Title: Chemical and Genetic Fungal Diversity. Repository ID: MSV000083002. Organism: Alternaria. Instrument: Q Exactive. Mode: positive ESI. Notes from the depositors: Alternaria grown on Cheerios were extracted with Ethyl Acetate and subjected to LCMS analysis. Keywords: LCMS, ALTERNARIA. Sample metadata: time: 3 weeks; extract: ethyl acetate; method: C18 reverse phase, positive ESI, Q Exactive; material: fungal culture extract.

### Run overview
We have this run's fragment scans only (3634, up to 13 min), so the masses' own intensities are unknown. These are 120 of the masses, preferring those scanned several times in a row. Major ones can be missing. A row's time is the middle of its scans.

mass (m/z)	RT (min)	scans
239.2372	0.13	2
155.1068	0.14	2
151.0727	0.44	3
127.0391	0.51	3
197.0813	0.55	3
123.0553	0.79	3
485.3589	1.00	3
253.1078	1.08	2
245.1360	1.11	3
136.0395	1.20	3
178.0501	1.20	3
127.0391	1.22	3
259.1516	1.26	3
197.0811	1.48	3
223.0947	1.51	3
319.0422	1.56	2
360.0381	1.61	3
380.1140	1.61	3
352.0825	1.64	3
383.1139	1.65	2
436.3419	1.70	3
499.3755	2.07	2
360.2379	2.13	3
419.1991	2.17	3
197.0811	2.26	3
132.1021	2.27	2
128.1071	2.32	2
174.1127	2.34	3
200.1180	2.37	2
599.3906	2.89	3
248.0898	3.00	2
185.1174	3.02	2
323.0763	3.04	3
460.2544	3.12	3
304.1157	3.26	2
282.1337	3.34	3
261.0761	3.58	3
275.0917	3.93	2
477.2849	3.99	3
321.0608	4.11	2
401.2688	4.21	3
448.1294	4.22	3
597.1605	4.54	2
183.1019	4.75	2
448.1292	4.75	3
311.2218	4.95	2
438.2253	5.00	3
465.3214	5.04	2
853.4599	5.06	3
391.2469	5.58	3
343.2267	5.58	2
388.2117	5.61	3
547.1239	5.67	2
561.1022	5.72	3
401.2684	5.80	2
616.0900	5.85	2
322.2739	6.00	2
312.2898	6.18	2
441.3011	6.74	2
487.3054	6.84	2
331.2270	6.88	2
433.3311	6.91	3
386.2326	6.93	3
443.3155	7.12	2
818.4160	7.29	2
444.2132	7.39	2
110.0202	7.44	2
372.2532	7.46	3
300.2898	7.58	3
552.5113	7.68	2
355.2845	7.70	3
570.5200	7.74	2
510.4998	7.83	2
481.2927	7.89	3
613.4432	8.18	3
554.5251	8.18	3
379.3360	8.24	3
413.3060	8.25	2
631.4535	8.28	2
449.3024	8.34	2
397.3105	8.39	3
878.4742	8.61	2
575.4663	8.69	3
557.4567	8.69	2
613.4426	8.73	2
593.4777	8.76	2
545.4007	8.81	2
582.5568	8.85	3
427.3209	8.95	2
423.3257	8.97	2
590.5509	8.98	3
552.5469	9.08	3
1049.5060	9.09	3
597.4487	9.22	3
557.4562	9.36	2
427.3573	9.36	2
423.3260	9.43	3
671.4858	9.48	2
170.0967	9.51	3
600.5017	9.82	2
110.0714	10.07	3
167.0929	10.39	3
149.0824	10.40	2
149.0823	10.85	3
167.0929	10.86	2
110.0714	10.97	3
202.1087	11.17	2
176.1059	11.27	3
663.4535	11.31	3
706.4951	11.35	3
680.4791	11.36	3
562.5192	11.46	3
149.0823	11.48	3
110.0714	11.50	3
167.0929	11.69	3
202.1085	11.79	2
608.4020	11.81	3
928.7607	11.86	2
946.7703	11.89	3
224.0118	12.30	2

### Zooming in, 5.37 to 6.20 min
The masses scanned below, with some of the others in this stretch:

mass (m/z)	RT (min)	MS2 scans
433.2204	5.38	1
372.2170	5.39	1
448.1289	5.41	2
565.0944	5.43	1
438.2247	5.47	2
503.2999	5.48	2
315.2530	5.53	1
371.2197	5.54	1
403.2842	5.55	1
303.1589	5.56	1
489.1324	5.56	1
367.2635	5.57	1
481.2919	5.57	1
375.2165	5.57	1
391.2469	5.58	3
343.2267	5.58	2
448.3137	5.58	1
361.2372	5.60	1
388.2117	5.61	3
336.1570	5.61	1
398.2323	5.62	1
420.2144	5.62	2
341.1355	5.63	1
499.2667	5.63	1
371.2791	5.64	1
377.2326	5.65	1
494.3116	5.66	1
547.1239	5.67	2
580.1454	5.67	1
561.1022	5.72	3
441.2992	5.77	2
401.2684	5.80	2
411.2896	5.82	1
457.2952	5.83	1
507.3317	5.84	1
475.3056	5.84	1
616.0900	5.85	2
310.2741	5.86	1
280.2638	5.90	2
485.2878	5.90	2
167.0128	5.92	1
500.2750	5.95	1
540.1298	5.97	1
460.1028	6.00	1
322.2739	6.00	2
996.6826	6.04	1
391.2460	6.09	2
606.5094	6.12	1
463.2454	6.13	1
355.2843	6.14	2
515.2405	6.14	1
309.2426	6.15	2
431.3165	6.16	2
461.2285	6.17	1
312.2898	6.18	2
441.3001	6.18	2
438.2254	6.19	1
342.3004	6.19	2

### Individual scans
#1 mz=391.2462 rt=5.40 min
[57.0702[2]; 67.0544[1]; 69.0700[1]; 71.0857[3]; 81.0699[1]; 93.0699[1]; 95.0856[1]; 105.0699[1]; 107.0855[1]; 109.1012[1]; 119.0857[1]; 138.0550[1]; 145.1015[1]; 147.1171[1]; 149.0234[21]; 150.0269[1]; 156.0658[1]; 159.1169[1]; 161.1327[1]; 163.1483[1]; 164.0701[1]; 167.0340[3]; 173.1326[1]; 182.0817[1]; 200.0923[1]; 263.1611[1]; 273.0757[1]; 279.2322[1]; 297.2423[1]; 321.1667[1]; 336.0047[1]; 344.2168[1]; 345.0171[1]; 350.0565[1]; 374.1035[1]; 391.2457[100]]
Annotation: Best ion formula, uncertain: C21H36NaO5+.
Peak formulas, by exact mass:
  m/z 57.0702 C4H9+
  m/z 71.0857 C5H11+
  m/z 81.0699 C6H9+
  m/z 95.0856 C7H11+
  m/z 107.0855 C8H11+
  m/z 109.1012 C8H13+
  m/z 149.0234 C8H5O3+
  m/z 167.0340 C8H7O4+
  m/z 279.2322 C18H31O2+
  m/z 321.1667 C16H26NaO5+ (loss of C5H10)
  m/z 391.2457 C21H36NaO5+ precursor

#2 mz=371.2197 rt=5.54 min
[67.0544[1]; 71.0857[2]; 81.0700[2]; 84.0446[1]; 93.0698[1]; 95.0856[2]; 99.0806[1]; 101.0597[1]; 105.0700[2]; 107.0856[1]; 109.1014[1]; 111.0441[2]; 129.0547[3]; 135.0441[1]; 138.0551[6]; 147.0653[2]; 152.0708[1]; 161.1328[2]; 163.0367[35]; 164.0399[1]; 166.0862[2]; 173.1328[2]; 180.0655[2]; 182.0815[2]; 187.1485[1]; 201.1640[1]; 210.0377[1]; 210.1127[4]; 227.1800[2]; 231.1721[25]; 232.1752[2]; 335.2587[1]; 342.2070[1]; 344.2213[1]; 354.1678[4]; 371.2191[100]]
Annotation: Ion C21H32NaO4+, likely [M+Na]+ of C21H32O4; structure open.
Structure candidates for C21H32O4 [M+Na]+, most likely first:
  ACTG toxin B, CC(C)=CCC=C(C)C1CCC(C)(O)C1CC1=C(O)CCC(O)C1=O (0.06)
  CC(C)=CCCC(C)C1(O)CCC2(C)OC3=C(CC21)C(=O)C(O)CC3 (0.06)
  Tricycloalternarene I, CC(C)=CCCC(C)(O)C1CCC2(C)OC3=C(CC12)C(=O)C(O)CC3 (0.04)
  none of these (0.84)
Peak formulas, by exact mass:
  m/z 71.0857 C5H11+
  m/z 81.0700 C6H9+
  m/z 95.0856 C7H11+
  m/z 101.0597 C5H9O2+
  m/z 105.0700 C8H9+
  m/z 111.0441 C6H7O2+
  m/z 129.0547 C6H9O3+
  m/z 147.0653 C6H11O4+
  m/z 161.1328 C12H17+
  m/z 163.0367 C7H8NaO3+
  m/z 173.1328 C13H17+
  m/z 227.1800 C17H23+
  m/z 231.1721 C14H24NaO+
  m/z 371.2191 C21H32NaO4+ precursor

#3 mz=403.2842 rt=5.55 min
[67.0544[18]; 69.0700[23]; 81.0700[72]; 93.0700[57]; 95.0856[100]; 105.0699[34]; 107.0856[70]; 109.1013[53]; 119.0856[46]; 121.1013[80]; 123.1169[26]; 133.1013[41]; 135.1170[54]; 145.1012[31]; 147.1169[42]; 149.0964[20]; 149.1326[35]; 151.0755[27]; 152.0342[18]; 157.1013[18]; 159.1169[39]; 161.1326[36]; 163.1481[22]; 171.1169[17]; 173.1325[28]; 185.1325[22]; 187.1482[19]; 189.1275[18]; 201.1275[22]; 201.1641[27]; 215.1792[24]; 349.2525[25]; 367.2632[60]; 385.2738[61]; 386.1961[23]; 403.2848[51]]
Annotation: Tentatively terpestacin, CC1=CCC2(C)C(=O)C(O)=C(C(C)CO)C2CC=C(C)C(O)CCC(C)=CCC1 (C25H38O4, [M+H]+).
Structure candidates for C25H38O4 [M+H]+, most likely first:
  terpestacin, CC1=CCC2(C)C(=O)C(O)=C(C(C)CO)C2CC=C(C)C(O)CCC(C)=CCC1 (0.51)
  none of these (0.49)
Peak formulas, by exact mass:
  m/z 67.0544 C5H7+
  m/z 69.0700 C5H9+
  m/z 81.0700 C6H9+
  m/z 93.0700 C7H9+
  m/z 95.0856 C7H11+
  m/z 105.0699 C8H9+
  m/z 107.0856 C8H11+
  m/z 109.1013 C8H13+
  m/z 119.0856 C9H11+
  m/z 123.1169 C9H15+
  m/z 133.1013 C10H13+
  m/z 135.1170 C10H15+
  m/z 145.1012 C11H13+
  m/z 147.1169 C11H15+
  m/z 149.0964 C10H13O+
  m/z 149.1326 C11H17+
  m/z 151.0755 C9H11O2+
  m/z 157.1013 C12H13+
  m/z 159.1169 C12H15+
  m/z 161.1326 C12H17+
  m/z 163.1481 C12H19+
  m/z 171.1169 C13H15+
  m/z 173.1325 C13H17+
  m/z 185.1325 C14H17+
  m/z 187.1482 C14H19+
  m/z 189.1275 C13H17O+
  m/z 201.1275 C14H17O+
  m/z 201.1641 C15H21+
  m/z 215.1792 C16H23+
  m/z 349.2525 C25H33O+ (loss of 3 H2O)
  m/z 367.2632 C25H35O2+ (loss of 2 H2O)
  m/z 385.2738 C25H37O3+ (loss of H2O)
  m/z 403.2848 C25H39O4+ precursor

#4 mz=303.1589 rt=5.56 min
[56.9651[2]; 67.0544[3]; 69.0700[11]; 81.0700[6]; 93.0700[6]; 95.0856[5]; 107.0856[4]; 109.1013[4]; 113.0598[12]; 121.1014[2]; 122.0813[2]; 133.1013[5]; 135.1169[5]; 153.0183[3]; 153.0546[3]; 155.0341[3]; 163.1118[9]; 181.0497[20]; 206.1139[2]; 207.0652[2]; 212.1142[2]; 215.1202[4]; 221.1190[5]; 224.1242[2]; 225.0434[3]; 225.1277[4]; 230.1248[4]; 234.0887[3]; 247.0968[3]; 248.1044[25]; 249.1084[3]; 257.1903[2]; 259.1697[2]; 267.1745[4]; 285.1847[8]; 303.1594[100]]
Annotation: Ion C18H23O4+, likely [M+H]+ of C18H22O4; structure open.
Structure candidates for C18H22O4 [M+H]+, most likely first:
  prosolanapyrone III, CC=CC=CCCCCC=Cc1cc(OC)c(C=O)c(=O)o1 (0.33)
  Solanapyrone A, COc1cc(C2C(C)C=CC3CCCCC32)oc(=O)c1C=O (0.17)
  none of these (0.50)
Peak formulas, by exact mass:
  m/z 67.0544 C5H7+
  m/z 69.0700 C5H9+
  m/z 81.0700 C6H9+
  m/z 93.0700 C7H9+
  m/z 95.0856 C7H11+
  m/z 107.0856 C8H11+
  m/z 109.1013 C8H13+
  m/z 113.0598 C6H9O2+
  m/z 133.1013 C10H13+
  m/z 135.1169 C10H15+
  m/z 153.0183 C7H5O4+
  m/z 153.0546 C8H9O3+
  m/z 155.0341 C7H7O4+
  m/z 163.1118 C11H15O+
  m/z 181.0497 C9H9O4+
  m/z 207.0652 C11H11O4+ (loss of C7H12)
  m/z 225.1277 C16H17O+ (loss of C2H6O3)
  m/z 234.0887 C13H14O4+•
  m/z 247.0968 C14H15O4+ (loss of C4H8)
  m/z 248.1044 C14H16O4+•
  m/z 259.1697 C17H23O2+ (loss of CO2)
  m/z 303.1594 C18H23O4+ precursor

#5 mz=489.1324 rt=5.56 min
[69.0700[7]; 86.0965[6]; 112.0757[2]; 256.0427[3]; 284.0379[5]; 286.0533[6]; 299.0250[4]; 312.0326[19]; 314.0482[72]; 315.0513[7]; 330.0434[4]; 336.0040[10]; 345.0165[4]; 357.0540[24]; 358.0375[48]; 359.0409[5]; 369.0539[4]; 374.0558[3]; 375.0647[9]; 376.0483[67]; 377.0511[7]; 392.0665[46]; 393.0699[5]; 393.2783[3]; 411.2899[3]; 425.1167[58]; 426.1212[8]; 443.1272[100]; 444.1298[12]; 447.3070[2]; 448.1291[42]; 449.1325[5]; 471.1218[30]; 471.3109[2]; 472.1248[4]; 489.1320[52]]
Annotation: Likely iron adduct ion: FeC16H35NO10S+.

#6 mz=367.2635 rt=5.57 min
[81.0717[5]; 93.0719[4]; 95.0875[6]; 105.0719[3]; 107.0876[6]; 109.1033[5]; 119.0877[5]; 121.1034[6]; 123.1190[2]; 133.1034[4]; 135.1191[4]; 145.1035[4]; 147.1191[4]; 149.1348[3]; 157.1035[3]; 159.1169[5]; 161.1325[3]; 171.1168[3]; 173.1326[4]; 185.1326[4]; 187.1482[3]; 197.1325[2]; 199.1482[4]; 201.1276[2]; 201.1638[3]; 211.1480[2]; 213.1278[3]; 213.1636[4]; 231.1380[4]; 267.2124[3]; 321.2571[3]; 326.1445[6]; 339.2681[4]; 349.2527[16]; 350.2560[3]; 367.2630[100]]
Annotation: Comes out with scan 3, and together they fit one molecule, C25H38O4, as [M+H]+ there and [M+H-2H2O]+ here. From this scan alone: Precursor loses H2O to 349.2527, CO to 339.2681, CH2O2 to 321.2571. Small ions: 173.1326 C13H17+, 171.1168 C13H15+, 161.1325 C12H17+, 159.1169 C12H15+. No formula scored well. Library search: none.

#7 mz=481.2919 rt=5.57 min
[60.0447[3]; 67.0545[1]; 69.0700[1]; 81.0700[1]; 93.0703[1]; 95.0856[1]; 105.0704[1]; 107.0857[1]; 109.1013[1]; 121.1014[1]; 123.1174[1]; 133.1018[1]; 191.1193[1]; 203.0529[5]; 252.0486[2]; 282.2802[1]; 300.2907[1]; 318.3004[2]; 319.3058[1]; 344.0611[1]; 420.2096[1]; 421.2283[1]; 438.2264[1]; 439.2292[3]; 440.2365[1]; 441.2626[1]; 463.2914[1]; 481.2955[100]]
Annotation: Best ion formula, uncertain: C28H42NaO5+. This ion alone may not settle the call.

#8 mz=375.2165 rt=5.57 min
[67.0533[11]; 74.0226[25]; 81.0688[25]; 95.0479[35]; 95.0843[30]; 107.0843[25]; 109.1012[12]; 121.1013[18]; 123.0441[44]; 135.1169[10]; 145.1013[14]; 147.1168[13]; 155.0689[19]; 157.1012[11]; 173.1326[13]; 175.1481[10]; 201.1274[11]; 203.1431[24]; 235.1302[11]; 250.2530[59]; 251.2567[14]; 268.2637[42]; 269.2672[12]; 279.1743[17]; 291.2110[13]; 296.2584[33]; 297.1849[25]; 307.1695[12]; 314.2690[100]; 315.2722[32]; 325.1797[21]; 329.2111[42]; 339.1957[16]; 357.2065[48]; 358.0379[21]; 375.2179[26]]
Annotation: Ion formula C22H31O5+; adduct and structure open. This scan alone may not settle the call.

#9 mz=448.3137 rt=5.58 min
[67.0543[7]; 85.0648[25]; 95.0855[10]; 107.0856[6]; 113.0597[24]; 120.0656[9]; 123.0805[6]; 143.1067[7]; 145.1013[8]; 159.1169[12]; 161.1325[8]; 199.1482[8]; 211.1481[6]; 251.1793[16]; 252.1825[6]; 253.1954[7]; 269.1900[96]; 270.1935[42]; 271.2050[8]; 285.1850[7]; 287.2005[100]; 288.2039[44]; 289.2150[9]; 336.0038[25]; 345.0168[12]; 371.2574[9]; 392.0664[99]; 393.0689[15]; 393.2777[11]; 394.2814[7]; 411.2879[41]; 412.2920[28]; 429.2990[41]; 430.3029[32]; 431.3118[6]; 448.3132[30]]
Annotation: Best ion formula, uncertain: C27H43O5+. What was isolated is the M+1 isotope of that ion.

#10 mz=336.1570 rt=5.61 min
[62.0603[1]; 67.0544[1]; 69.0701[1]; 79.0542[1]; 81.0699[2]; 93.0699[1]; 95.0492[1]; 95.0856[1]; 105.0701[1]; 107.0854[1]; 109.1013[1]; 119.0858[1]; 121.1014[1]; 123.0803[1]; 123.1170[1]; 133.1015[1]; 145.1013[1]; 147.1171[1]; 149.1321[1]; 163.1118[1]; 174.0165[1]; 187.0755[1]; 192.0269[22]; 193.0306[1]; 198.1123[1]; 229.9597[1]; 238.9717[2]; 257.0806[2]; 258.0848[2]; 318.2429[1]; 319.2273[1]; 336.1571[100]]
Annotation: Ion formula C19H23NNaO3+; adduct and structure open. This ion alone may not settle the call.

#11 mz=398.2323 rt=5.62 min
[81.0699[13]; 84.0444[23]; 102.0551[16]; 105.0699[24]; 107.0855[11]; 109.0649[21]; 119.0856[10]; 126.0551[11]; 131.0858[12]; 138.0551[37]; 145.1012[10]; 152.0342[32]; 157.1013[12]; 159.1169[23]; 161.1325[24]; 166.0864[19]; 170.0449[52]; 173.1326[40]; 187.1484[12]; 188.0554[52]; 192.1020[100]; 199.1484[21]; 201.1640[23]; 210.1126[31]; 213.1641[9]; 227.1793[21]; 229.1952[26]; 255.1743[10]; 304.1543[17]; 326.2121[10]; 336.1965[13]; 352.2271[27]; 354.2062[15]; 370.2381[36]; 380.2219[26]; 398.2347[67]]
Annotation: Ion C24H32NO4+, likely [M+H]+ of C24H31NO4; structure open.
Structure candidates for C24H31NO4 [M+H]+, most likely first:
  Altercrasin E, CC=CC1C=C2C=CC3CC(C)CCC3C2(C)C(=O)C12C(=O)NC(C(C)O)C2=O (0.15)
  CC=CC=CC1C=CC2CC(C)C=CC2C1(C)C(O)=C1C(=O)NC(C(C)O)C1=O (in silico) (0.10)
  none of these (0.75)
Peak formulas, by exact mass:
  m/z 81.0699 C6H9+
  m/z 84.0444 C4H6NO+
  m/z 102.0551 C4H8NO2+
  m/z 105.0699 C8H9+
  m/z 107.0855 C8H11+
  m/z 109.0649 C7H9O+
  m/z 119.0856 C9H11+
  m/z 126.0551 C6H8NO2+
  m/z 131.0858 C10H11+
  m/z 138.0551 C7H8NO2+
  m/z 145.1012 C11H13+
  m/z 152.0342 C7H6NO3+
  m/z 157.1013 C12H13+
  m/z 159.1169 C12H15+
  m/z 161.1325 C12H17+
  m/z 166.0864 C9H12NO2+
  m/z 170.0449 C7H8NO4+
  m/z 173.1326 C13H17+
  m/z 187.1484 C14H19+
  m/z 192.1020 C11H14NO2+
  m/z 199.1484 C15H19+
  m/z 201.1640 C15H21+
  m/z 210.1126 C11H16NO3+
  m/z 213.1641 C16H21+
  m/z 227.1793 C17H23+
  m/z 229.1952 C17H25+
  m/z 255.1743 C18H23O+
  m/z 304.1543 C17H22NO4+ (loss of C7H10)
  m/z 326.2121 C21H28NO2+ (loss of C3H4O2)
  m/z 336.1965 C22H26NO2+ (loss of C2H6O2)
  m/z 352.2271 C23H30NO2+ (loss of CH2O2)
  m/z 354.2062 C22H28NO3+ (loss of C2H4O)
  m/z 370.2381 C23H32NO3+ (loss of CO)
  m/z 380.2219 C24H30NO3+ (loss of H2O)
  m/z 398.2347 C24H32NO4+ precursor

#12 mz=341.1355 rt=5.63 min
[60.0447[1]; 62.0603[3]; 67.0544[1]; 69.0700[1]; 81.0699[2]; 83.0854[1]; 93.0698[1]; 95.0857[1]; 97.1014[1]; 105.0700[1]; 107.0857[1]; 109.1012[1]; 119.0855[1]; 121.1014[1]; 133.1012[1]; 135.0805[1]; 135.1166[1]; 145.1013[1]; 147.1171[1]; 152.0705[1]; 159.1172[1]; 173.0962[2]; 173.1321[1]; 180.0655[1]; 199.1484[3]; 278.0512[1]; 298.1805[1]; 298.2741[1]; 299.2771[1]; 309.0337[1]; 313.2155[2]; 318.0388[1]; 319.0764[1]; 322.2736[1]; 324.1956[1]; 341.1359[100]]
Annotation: Small ions: 173.1321 C13H17+, 159.1172 C12H15+, 152.0705 C8H10NO2+, 147.1171 C11H15+, 145.1013 C11H13+, 135.1166 C10H15+, 135.0805 C9H11O+, 133.1012 C10H13+, 119.0855 C9H11+, 109.1012 C8H13+, 107.0857 C8H11+, 105.0700 C8H9+, 97.1014 C7H13+, 95.0857 C7H11+, 93.0698 C7H9+, 83.0854 C6H11+, 81.0699 C6H9+, 69.0700 C5H9+, 67.0544 C5H7+, 62.0603 C2H8NO+, 60.0447 C2H6NO+. No formula scored well. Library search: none.

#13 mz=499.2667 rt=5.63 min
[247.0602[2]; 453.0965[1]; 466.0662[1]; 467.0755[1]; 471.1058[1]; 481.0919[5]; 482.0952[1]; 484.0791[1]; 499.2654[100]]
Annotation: Best ion formula, uncertain: C27H40NaO7+. This scan alone may not settle the call.

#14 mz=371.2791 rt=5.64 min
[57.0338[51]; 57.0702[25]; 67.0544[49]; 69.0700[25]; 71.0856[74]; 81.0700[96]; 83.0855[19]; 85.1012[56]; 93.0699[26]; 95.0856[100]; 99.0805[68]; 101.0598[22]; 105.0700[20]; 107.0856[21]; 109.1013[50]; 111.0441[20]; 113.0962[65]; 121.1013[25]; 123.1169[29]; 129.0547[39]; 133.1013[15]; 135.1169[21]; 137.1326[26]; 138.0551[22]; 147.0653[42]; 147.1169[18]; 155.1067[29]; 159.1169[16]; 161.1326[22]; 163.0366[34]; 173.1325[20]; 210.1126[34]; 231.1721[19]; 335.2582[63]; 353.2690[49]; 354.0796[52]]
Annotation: Ion C21H39O5+, likely [M+H]+ of C21H38O5; structure open.
Peak formulas, by exact mass:
  m/z 57.0338 C3H5O+
  m/z 57.0702 C4H9+
  m/z 67.0544 C5H7+
  m/z 69.0700 C5H9+
  m/z 71.0856 C5H11+
  m/z 81.0700 C6H9+
  m/z 83.0855 C6H11+
  m/z 85.1012 C6H13+
  m/z 93.0699 C7H9+
  m/z 95.0856 C7H11+
  m/z 99.0805 C6H11O+
  m/z 101.0598 C5H9O2+
  m/z 105.0700 C8H9+
  m/z 107.0856 C8H11+
  m/z 109.1013 C8H13+
  m/z 111.0441 C6H7O2+
  m/z 113.0962 C7H13O+
  m/z 123.1169 C9H15+
  m/z 129.0547 C6H9O3+
  m/z 133.1013 C10H13+
  m/z 135.1169 C10H15+
  m/z 137.1326 C10H17+
  m/z 147.0653 C6H11O4+
  m/z 147.1169 C11H15+
  m/z 155.1067 C9H15O2+
  m/z 159.1169 C12H15+
  m/z 161.1326 C12H17+
  m/z 173.1325 C13H17+
  m/z 335.2582 C21H35O3+ (loss of 2 H2O)
  m/z 353.2690 C21H37O4+ (loss of H2O)

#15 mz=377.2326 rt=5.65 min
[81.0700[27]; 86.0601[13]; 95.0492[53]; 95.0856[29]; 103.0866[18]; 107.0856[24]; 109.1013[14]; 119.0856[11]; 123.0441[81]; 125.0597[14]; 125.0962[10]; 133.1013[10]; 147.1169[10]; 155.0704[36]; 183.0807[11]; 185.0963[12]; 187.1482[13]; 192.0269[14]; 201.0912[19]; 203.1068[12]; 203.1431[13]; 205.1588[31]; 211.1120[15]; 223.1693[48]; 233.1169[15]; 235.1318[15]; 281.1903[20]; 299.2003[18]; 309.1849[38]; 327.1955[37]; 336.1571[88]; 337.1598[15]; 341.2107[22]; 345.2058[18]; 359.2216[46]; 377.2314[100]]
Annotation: Ion C22H33O5+, likely [M+H]+ of C22H32O5; structure open. Class: Prenol lipids.
Peak formulas, by exact mass:
  m/z 81.0700 C6H9+
  m/z 95.0492 C6H7O+
  m/z 95.0856 C7H11+
  m/z 107.0856 C8H11+
  m/z 109.1013 C8H13+
  m/z 119.0856 C9H11+
  m/z 123.0441 C7H7O2+
  m/z 125.0597 C7H9O2+
  m/z 125.0962 C8H13O+
  m/z 133.1013 C10H13+
  m/z 147.1169 C11H15+
  m/z 155.0704 C8H11O3+
  m/z 183.0807 C13H11O+
  m/z 185.0963 C13H13O+
  m/z 187.1482 C14H19+
  m/z 201.0912 C13H13O2+
  m/z 203.1068 C13H15O2+
  m/z 203.1431 C14H19O+
  m/z 205.1588 C14H21O+
  m/z 223.1693 C14H23O2+
  m/z 233.1169 C14H17O3+
  m/z 281.1903 C20H25O+
  m/z 299.2003 C20H27O2+ (loss of C2H6O3)
  m/z 309.1849 C21H25O2+
  m/z 327.1955 C21H27O3+
  m/z 341.2107 C22H29O3+ (loss of 2 H2O)
  m/z 345.2058 C21H29O4+ (loss of CH4O)
  m/z 359.2216 C22H31O4+ (loss of H2O)
  m/z 377.2314 C22H33O5+ precursor

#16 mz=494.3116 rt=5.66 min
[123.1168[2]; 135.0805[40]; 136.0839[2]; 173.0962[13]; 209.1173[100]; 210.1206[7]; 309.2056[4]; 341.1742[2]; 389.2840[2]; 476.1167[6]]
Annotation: Likely CCCCOCCOCC(O)COc1ccc(C(C)(C)c2ccc(OCC(O)CO)cc2)cc1 (C27H40O7, [M+NH4]+). Class: Benzene and substituted derivatives.
Structure candidates for C27H40O7 [M+NH4]+, most likely first:
  CCCCOCCOCC(O)COc1ccc(C(C)(C)c2ccc(OCC(O)CO)cc2)cc1 (0.78)
  none of these (0.22)
Peak formulas, by exact mass:
  m/z 135.0805 C9H11O+
  m/z 173.0962 C12H13O+
  m/z 209.1173 C12H17O3+ from *C(C)(C)c1ccc(OCC(O)CO)cc1
  m/z 309.2056 C18H29O4+

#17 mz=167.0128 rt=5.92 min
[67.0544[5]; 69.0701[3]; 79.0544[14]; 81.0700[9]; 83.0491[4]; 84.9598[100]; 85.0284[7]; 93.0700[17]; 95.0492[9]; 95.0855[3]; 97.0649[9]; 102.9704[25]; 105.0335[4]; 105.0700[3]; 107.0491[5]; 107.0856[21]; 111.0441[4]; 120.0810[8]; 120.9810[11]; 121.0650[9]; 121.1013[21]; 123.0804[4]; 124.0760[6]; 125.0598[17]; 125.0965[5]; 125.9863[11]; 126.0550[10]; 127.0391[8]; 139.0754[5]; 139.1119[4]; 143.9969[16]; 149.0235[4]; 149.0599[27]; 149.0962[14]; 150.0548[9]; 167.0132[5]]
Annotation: Best ion formula, uncertain: C11H3O2+. Possibly formed in the source. Much of the strong signal is not assigned to this ion.

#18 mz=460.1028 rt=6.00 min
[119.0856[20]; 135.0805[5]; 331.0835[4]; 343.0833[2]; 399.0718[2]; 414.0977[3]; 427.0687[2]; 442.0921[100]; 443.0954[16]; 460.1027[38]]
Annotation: Best ion formula, uncertain: C25H18NO8+.
Structure candidates for C25H17NO8 [M+H]+, most likely first:
  COc1cc2oc3c(O)c4c(c(O)c3c(=O)c2cc1O)-c1c(cc2cc[nH]c(=O)c2c1O)CC4 (in silico) (0.10)
  none of these (0.90)
Peak formulas, by exact mass:
  m/z 442.0921 C25H16NO7+ (loss of H2O)
  m/z 460.1027 C25H18NO8+ precursor

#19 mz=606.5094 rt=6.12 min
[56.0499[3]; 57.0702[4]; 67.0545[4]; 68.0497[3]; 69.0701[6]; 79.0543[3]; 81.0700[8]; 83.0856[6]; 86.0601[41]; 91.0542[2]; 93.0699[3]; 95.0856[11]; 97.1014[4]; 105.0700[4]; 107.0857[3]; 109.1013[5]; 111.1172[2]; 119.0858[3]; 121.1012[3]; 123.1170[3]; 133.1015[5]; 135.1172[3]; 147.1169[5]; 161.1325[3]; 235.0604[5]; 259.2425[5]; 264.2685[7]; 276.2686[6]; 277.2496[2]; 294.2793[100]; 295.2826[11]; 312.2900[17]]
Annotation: Formula only (level 4): ion C37H68NO5+; adduct uncertain.
Peak formulas, by exact mass:
  m/z 69.0701 C5H9+
  m/z 81.0700 C6H9+
  m/z 83.0856 C6H11+
  m/z 95.0856 C7H11+
  m/z 97.1014 C7H13+
  m/z 105.0700 C8H9+
  m/z 109.1013 C8H13+
  m/z 133.1015 C10H13+
  m/z 147.1169 C11H15+
  m/z 259.2425 C19H31+
  m/z 264.2685 C18H34N+
  m/z 276.2686 C19H34N+
  m/z 294.2793 C19H36NO+
  m/z 312.2900 C19H38NO2+

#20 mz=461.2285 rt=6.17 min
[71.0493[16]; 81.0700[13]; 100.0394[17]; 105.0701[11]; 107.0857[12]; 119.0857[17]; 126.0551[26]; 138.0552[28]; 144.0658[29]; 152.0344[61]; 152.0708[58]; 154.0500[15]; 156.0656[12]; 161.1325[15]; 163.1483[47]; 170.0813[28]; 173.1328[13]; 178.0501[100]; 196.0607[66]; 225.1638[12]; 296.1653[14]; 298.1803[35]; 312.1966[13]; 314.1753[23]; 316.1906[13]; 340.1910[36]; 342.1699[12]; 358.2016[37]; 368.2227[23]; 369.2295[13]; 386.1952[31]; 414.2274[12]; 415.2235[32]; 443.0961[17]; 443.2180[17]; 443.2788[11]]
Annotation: Best ion formula, uncertain: C24H33N2O7+.
Peak formulas, by exact mass:
  m/z 71.0493 C4H7O+
  m/z 81.0700 C6H9+
  m/z 100.0394 C4H6NO2+
  m/z 105.0701 C8H9+
  m/z 107.0857 C8H11+
  m/z 119.0857 C9H11+
  m/z 126.0551 C6H8NO2+
  m/z 138.0552 C7H8NO2+
  m/z 144.0658 C6H10NO3+
  m/z 152.0344 C7H6NO3+
  m/z 152.0708 C8H10NO2+
  m/z 154.0500 C7H8NO3+
  m/z 156.0656 C7H10NO3+
  m/z 161.1325 C12H17+
  m/z 163.1483 C12H19+
  m/z 170.0813 C8H12NO3+
  m/z 173.1328 C13H17+
  m/z 178.0501 C9H8NO3+
  m/z 196.0607 C9H10NO4+
  m/z 225.1638 C17H21+
  m/z 296.1653 C19H22NO2+
  m/z 298.1803 C19H24NO2+
  m/z 312.1966 C20H26NO2+
  m/z 314.1753 C19H24NO3+
  m/z 316.1906 C19H26NO3+
  m/z 340.1910 C21H26NO3+
  m/z 342.1699 C20H24NO4+
  m/z 358.2016 C21H28NO4+
  m/z 368.2227 C23H30NO3+ (loss of CH3NO4)
  m/z 369.2295 C23H31NO3+•
  m/z 415.2235 C23H31N2O5+ (loss of CH2O2)
  m/z 443.2180 C24H31N2O6+ (loss of H2O)

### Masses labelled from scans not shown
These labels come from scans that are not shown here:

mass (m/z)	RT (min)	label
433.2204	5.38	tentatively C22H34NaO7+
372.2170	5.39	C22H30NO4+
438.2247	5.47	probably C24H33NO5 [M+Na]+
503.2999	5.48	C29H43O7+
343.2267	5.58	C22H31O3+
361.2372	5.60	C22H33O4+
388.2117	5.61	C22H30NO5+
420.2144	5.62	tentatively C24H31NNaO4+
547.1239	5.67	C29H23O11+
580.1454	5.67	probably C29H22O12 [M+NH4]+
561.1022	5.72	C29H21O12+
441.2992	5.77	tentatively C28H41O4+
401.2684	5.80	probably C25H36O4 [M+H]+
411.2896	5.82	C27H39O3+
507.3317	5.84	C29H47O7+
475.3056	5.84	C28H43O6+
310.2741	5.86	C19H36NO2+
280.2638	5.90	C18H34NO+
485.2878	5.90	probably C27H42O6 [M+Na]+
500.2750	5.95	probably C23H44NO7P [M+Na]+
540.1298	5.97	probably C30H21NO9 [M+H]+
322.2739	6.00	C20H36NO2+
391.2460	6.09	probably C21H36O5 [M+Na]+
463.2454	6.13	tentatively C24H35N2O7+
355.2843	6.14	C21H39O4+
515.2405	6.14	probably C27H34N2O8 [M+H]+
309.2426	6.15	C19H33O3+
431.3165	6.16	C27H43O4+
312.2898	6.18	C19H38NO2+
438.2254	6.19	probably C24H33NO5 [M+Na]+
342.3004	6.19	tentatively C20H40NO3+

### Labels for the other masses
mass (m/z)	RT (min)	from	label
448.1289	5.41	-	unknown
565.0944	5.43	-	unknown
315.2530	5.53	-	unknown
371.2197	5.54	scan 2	probably C21H32O4 [M+Na]+
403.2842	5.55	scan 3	tentatively terpestacin, C25H38O4 [M+H]+
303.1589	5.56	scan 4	probably C18H22O4 [M+H]+
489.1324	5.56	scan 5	probably an iron adduct ion
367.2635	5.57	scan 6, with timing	probably [M+H-2H2O]+ of the molecule that gives 403.2842 (tentatively terpestacin)
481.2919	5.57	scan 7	tentatively C28H42NaO5+
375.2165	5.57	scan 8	probably C22H31O5+
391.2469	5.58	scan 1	tentatively C21H36NaO5+
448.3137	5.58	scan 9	perhaps an isotope peak of C27H43O5+
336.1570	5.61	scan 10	probably C19H23NNaO3+
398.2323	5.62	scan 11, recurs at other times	probably C24H31NO4 [M+H]+ (perhaps background, or a peak's tail)
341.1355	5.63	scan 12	unknown
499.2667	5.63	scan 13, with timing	probably [M+Na]+ of the molecule that gives 494.3116 (C27H40O7), usually a lab contaminant
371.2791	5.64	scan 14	probably C21H38O5 [M+H]+
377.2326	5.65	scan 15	probably C22H32O5 [M+H]+
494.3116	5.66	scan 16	likely CCCCOCCOCC(O)COc1ccc(C(C)(C)c2ccc(OCC(O)CO)cc2)cc1, C27H40O7 [M+NH4]+, usually a lab contaminant
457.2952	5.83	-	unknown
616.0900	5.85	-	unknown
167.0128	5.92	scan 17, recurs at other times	tentatively C11H3O2+ (the spectrum may be mixed) (perhaps background, or a peak's tail)
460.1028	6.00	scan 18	tentatively C25H18NO8+
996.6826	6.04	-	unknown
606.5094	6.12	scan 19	C37H68NO5+
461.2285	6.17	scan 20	tentatively C24H33N2O7+
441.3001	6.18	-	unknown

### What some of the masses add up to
- At 5.55 min, 2 masses probably come from one molecule, tentatively terpestacin (C25H38O4): 403.2842 [M+H]+ and 367.2635 [M+H-2H2O]+.
- At 5.66 min, 2 masses probably come from one molecule, likely CCCCOCCOCC(O)COc1ccc(C(C)(C)c2ccc(OCC(O)CO)cc2)cc1 (C27H40O7), usually a lab contaminant: 494.3116 [M+NH4]+ and 499.2667 [M+Na]+.